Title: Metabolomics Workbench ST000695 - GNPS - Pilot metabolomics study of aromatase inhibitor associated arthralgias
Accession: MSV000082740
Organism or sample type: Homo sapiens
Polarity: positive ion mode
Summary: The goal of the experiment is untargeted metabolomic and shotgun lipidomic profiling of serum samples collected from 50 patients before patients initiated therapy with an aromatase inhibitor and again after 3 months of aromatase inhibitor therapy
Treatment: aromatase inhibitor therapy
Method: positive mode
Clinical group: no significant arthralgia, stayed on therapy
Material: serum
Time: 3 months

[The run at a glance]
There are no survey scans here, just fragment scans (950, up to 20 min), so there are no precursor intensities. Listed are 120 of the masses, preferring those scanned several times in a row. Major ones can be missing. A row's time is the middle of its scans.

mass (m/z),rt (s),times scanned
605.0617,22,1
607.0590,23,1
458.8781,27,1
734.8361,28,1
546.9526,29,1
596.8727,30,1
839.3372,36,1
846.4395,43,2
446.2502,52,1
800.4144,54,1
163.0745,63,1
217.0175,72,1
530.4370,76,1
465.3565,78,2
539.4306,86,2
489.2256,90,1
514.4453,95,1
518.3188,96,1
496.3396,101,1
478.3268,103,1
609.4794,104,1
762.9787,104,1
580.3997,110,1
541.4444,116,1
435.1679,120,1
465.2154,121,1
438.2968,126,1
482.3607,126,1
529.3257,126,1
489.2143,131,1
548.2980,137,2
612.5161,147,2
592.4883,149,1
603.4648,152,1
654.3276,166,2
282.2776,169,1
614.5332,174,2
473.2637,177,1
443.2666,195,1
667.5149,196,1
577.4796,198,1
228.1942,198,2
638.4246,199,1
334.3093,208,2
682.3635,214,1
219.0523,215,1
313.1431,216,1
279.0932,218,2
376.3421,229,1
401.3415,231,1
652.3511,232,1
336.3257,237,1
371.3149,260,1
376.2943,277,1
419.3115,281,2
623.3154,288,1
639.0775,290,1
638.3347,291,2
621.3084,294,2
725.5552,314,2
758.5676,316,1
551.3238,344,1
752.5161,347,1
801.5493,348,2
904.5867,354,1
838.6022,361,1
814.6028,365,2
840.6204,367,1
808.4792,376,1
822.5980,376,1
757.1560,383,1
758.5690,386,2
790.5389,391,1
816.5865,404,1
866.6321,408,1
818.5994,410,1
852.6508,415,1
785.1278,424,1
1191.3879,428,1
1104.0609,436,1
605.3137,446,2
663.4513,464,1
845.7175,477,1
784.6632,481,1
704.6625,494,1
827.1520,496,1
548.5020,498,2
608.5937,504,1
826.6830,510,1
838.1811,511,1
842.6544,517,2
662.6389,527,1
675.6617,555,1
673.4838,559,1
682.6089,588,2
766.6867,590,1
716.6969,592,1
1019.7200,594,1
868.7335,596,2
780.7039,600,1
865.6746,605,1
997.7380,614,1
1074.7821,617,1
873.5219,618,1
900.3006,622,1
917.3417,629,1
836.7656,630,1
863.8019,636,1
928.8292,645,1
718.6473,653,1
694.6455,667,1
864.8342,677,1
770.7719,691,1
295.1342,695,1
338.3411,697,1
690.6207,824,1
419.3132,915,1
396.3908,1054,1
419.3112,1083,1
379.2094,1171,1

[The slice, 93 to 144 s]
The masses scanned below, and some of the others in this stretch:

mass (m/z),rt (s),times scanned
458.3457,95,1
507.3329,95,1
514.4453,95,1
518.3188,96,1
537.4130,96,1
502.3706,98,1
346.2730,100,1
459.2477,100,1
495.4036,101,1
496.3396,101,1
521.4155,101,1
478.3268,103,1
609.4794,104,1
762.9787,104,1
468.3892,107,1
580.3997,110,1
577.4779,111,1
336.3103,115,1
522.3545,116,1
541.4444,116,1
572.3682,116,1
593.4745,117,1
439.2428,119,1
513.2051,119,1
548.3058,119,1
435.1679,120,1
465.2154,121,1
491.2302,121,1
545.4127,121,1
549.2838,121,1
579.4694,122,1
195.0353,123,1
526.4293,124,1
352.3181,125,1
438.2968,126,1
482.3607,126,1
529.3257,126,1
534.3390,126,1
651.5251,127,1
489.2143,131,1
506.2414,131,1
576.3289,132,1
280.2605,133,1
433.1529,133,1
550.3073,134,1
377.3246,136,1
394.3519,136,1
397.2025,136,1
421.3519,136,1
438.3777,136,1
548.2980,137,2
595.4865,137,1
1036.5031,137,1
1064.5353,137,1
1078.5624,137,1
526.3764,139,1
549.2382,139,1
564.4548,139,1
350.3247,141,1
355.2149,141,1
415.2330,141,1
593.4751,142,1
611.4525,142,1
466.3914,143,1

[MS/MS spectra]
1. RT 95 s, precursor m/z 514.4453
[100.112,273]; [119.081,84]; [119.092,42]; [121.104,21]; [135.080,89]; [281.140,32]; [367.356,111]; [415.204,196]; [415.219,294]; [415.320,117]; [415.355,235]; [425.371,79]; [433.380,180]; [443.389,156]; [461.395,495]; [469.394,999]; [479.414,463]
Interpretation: By mass alone: 119.081 C4H11N2O2+, 100.112 C6H14N+.

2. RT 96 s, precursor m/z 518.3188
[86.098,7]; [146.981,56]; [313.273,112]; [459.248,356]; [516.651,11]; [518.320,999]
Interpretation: A weak lead: LPC 16:0, C24H50NO7P, [M+Na]+. Confidence 0.63.
Peak formulas, by exact mass:
- m/z 146.981 C2H5NaO4P+
- m/z 313.273 C19H37O3+
- m/z 459.248 C21H41NaO7P+
- m/z 518.320 precursor

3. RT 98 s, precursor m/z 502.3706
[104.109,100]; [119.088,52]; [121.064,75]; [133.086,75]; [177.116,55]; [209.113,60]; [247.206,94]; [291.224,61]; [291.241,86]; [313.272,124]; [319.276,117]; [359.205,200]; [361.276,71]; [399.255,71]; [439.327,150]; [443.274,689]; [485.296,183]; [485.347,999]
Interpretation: Best ion formula, uncertain: C27H52NO7+. This scan alone may not settle the call.

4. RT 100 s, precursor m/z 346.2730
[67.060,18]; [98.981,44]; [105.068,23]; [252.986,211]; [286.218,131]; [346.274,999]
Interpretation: Best ion formula, uncertain: C22H36NO2+.

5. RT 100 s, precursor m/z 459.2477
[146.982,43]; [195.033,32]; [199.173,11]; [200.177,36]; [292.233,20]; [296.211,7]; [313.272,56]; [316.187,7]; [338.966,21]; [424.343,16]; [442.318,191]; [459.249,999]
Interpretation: Best ion formula, uncertain: C21H41NaO7P+. Another ion of the same compound would help confirm this.

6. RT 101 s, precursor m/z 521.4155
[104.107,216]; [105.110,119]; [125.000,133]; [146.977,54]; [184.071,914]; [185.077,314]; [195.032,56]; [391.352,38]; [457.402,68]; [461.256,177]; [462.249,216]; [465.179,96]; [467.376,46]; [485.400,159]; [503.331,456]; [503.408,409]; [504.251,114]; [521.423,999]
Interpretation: Precursor loses H2O to 503.408, 2 H2O to 485.400. By mass alone: 104.107 C5H14NO+.

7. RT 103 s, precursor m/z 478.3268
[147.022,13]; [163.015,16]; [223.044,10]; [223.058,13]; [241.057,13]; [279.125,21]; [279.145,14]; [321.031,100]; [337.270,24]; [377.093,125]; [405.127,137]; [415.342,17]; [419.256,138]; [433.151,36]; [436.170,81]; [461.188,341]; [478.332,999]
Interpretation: The ion is C24H49NO6P+. Another ion of the same compound would help confirm this.

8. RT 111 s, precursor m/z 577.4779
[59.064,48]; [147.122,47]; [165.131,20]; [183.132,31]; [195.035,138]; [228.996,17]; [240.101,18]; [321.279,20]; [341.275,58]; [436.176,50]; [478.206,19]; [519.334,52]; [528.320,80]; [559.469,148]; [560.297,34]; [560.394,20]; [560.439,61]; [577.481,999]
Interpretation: Best ion formula, uncertain: C36H65O5+.

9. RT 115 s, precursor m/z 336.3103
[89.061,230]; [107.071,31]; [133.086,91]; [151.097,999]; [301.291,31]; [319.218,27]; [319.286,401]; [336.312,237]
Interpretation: Tentatively Triethylene Glycol Monododecyl Ether, CCCCCCCCCCCCOCCOCCOCCO or a related isomer (C18H38O4, [M+NH4]+). Confidence 0.70. Likely class: Organooxygen compounds.
Peak formulas, by exact mass:
- m/z 151.097 C6H15O4+
- m/z 319.286 C18H39O4+
- m/z 336.312 precursor

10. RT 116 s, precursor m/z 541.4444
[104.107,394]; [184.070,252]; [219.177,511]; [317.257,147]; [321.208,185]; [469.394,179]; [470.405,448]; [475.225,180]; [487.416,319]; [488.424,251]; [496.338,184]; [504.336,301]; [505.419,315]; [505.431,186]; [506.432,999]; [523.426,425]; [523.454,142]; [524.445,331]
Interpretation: Best ion formula, uncertain: C32H61O6+. Another ion of the same compound would help confirm this.

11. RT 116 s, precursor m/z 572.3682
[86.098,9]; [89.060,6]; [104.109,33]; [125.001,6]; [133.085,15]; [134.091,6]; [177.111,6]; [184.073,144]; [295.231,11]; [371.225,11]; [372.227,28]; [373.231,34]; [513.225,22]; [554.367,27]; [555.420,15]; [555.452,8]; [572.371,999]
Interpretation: C30H55NO7P+; most likely C30H54NO7P as [M+H]+. No structure assigned. Confidence 0.79. Likely class: Glycerophospholipids.
Peak formulas, by exact mass:
- m/z 86.098 C5H12N+
- m/z 184.073 C5H15NO4P+
- m/z 572.371 precursor

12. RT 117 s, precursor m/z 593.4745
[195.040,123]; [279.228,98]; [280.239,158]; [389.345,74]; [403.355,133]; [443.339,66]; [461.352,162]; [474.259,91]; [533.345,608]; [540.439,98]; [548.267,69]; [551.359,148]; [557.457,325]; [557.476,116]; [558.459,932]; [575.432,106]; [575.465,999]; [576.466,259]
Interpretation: Precursor loses H2O to 575.465, 2 H2O to 557.457.

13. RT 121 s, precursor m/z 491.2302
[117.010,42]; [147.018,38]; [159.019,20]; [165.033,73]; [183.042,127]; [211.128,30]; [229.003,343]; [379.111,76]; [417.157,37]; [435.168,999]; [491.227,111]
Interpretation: Best ion formula, uncertain: C23H41O7P2+. Confidence 0.59.
Peak formulas, by exact mass:
- m/z 165.033 C5H10O4P+
- m/z 229.003 C5H11O6P2+
- m/z 435.168 C19H33O7P2+

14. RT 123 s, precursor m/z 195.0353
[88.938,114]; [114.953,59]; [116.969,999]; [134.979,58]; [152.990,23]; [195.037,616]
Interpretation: Reads as inorganic or metal-containing ion. Confidence 0.80.

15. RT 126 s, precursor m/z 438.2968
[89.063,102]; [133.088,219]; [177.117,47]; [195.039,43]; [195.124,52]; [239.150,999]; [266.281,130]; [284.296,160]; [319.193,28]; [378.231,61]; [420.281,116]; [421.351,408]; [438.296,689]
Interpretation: The ion is C21H45NO6P+. This scan alone may not settle the call.

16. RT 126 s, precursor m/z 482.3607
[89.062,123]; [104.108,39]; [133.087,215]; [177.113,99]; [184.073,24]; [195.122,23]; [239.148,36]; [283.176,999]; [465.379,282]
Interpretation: Best ion formula, uncertain: C24H53NO6P+.

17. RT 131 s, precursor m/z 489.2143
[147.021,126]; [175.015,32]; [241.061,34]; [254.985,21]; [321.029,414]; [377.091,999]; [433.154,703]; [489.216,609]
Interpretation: Best ion formula, uncertain: C23H39O7P2+. Another ion of the same compound would help confirm this. Confidence 0.80.
Peak formulas, by exact mass:
- m/z 147.021 C5H8O3P+
- m/z 321.029 C11H15O7P2+
- m/z 377.091 C15H23O7P2+
- m/z 433.154 C19H31O7P2+
- m/z 489.216 precursor

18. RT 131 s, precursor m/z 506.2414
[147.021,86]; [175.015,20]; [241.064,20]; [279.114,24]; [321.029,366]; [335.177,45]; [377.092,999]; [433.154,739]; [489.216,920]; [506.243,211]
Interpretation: C23H42NO7P2+; most likely C23H38O7P2 as [M+NH4]+. No structure assigned. Confidence 0.81.
Peak formulas, by exact mass:
- m/z 147.021 C5H8O3P+
- m/z 321.029 C11H15O7P2+
- m/z 377.092 C15H23O7P2+
- m/z 433.154 C19H31O7P2+
- m/z 489.216 C23H39O7P2+
- m/z 506.243 precursor
Ranked candidates for C23H38O7P2 [M+NH4]+:
- CC(C)(C)c1cc(C(C)(C)C)c(OP2OCC3(CO2)COP(=O)(O)OC3)c(C(C)(C)C)c1 (in silico) 0.18
- other 0.82

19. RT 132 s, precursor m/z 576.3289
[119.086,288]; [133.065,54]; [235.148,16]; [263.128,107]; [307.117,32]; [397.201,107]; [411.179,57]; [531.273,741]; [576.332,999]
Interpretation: Precursor loses C2H7N to 531.273. By mass alone: 119.086 C9H11+. Candidate ion formulas, none certain: C35H46NO6+, score 0.26; C28H51NO9P+, score 0.22.

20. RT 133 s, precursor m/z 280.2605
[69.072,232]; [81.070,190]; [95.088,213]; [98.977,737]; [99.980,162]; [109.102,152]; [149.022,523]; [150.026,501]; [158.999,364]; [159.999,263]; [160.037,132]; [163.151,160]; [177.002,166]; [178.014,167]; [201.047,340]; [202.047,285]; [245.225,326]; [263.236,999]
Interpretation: Precursor loses NH3 to 263.236, H2O + NH3 to 245.225.

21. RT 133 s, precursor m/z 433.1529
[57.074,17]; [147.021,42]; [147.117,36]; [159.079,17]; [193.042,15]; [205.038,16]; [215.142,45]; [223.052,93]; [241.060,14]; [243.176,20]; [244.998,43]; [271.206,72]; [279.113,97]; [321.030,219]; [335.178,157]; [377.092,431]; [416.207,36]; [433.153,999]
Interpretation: Best ion formula, uncertain: C24H27NaO4P+. Another ion of the same compound would help confirm this. Confidence 0.60.
Peak formulas, by exact mass:
- m/z 147.117 C11H15+
- m/z 243.176 C17H23O+
- m/z 244.998 C10H7NaO4P+
- m/z 279.113 C13H21NaO3P+
- m/z 321.030 C16H11NaO4P+
- m/z 377.092 C20H19NaO4P+
- m/z 433.153 precursor

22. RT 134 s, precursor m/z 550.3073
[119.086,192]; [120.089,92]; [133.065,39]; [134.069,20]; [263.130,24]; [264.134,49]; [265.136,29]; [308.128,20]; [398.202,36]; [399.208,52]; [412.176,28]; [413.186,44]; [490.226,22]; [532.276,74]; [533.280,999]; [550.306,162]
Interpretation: By mass alone: 119.086 C9H11+. Candidate ion formulas, none certain: C32H41FN3O4+, score 0.10.

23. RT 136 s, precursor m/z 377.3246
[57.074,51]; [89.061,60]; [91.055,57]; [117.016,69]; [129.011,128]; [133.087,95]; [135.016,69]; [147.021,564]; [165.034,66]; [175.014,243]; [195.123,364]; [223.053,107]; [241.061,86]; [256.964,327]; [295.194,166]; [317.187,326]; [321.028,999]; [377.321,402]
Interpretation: Best ion formula, uncertain: C21H45O5+.

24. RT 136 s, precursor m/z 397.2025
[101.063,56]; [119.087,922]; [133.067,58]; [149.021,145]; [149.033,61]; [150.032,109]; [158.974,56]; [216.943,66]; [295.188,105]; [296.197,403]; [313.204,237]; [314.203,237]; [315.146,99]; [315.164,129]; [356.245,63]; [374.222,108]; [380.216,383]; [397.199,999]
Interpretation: By mass alone: 119.087 C9H11+.

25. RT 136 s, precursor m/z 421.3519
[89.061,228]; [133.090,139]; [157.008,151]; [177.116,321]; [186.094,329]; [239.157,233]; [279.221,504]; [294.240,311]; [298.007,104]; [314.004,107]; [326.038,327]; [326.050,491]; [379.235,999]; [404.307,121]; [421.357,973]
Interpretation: Best ion formula, uncertain: C23H49O6+. This scan alone may not settle the call.

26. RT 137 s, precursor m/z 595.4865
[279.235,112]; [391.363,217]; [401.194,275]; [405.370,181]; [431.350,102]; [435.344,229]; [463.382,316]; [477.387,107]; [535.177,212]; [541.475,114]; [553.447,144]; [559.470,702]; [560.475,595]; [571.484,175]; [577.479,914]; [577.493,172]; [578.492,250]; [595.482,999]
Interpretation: Best ion formula, uncertain: C36H67O6+. This scan alone may not settle the call.

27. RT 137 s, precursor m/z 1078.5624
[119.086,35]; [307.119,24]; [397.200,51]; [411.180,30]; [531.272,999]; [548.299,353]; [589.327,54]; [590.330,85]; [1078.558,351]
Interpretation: Best ion formula, uncertain: C66H80NO12+. Another ion of the same compound would help confirm this. Much of the strong signal is not assigned to this ion.

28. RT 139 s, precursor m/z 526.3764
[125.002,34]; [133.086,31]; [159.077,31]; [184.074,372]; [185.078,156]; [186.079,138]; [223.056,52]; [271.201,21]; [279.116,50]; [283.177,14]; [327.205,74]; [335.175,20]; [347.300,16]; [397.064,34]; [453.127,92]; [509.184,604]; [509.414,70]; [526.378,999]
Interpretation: Best ion formula, uncertain: C26H55NO7P+. What was isolated is the M+2 isotope of that ion.

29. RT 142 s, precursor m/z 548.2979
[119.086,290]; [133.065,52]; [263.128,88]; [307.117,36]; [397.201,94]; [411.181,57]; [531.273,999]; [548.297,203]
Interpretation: C33H42NO6+; most likely C33H38O6 as [M+NH4]+. No structure assigned. Confidence 0.90.
Peak formulas, by exact mass:
- m/z 119.086 C9H11+
- m/z 133.065 C9H9O+
- m/z 263.128 C15H19O4+
- m/z 397.201 C24H29O5+
- m/z 411.181 C24H27O6+
- m/z 531.273 C33H39O6+
- m/z 548.297 precursor

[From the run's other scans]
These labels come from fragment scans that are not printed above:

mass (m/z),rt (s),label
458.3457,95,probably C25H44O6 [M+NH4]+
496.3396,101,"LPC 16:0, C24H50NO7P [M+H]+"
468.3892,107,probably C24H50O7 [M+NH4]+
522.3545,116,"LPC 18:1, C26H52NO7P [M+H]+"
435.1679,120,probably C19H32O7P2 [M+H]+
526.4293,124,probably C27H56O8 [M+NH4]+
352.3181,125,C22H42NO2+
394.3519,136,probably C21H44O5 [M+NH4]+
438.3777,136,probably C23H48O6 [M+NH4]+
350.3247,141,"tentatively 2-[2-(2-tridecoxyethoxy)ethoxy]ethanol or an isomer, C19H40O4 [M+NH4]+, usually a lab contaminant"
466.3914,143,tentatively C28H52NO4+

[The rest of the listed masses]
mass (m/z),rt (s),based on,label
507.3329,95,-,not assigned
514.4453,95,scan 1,not assigned
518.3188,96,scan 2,"tentatively LPC 16:0, C24H50NO7P [M+Na]+"
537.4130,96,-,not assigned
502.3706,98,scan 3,tentatively C27H52NO7+
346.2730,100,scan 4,tentatively C22H36NO2+
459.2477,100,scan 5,tentatively C21H41NaO7P+
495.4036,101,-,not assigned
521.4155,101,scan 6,not assigned
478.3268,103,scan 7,probably C24H49NO6P+
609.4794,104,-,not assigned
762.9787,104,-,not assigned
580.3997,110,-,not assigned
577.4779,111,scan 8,tentatively C36H65O5+
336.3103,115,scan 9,"tentatively Triethylene Glycol Monododecyl Ether or an isomer, C18H38O4 [M+NH4]+, usually a lab contaminant"
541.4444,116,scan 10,tentatively C32H61O6+
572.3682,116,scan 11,probably C30H54NO7P [M+H]+
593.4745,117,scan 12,not assigned
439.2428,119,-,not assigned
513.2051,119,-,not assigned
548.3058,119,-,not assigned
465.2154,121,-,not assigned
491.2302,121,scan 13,tentatively C23H41O7P2+
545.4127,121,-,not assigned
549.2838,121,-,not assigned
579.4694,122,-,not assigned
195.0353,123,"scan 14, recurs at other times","probably an inorganic or metal-containing ion (perhaps background, or a peak's tail)"
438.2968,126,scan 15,probably C21H45NO6P+
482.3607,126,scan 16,tentatively C24H53NO6P+
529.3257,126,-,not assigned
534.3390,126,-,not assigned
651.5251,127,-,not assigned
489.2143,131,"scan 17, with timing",probably [M+H]+ of the molecule that gives 506.2414 (C23H38O7P2)
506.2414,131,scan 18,probably C23H38O7P2 [M+NH4]+
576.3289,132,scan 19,not assigned
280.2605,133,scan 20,not assigned
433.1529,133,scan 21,tentatively C24H27NaO4P+
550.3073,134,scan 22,not assigned
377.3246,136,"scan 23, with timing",probably [M+H]+ of the molecule that gives 394.3519 (C21H44O5)
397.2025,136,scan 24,not assigned
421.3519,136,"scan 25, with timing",probably [M+H]+ of the molecule that gives 438.3777 (C23H48O6)
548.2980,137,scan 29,probably C33H38O6 [M+NH4]+
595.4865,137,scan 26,tentatively C36H67O6+
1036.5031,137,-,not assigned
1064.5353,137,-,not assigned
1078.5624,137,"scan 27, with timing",probably [2M+NH4]+ of the molecule that gives 548.2980 (C33H38O6)
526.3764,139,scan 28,perhaps an isotope peak of C26H55NO7P+
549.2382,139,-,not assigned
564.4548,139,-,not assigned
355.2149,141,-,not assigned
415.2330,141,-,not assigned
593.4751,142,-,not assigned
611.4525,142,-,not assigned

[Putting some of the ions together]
- At 131 s, 2 masses probably come from one molecule, C23H38O7P2: 506.2414 [M+NH4]+ and 489.2143 [M+H]+.
- At 136 s, 2 masses probably come from one molecule, C21H44O5: 394.3519 [M+NH4]+ and 377.3246 [M+H]+.
- At 136 s, 2 masses probably come from one molecule, C23H48O6: 438.3777 [M+NH4]+ and 421.3519 [M+H]+.
- At 137 s, 2 masses probably come from one molecule, C33H38O6: 548.2980 [M+NH4]+ and 1078.5624 [2M+NH4]+.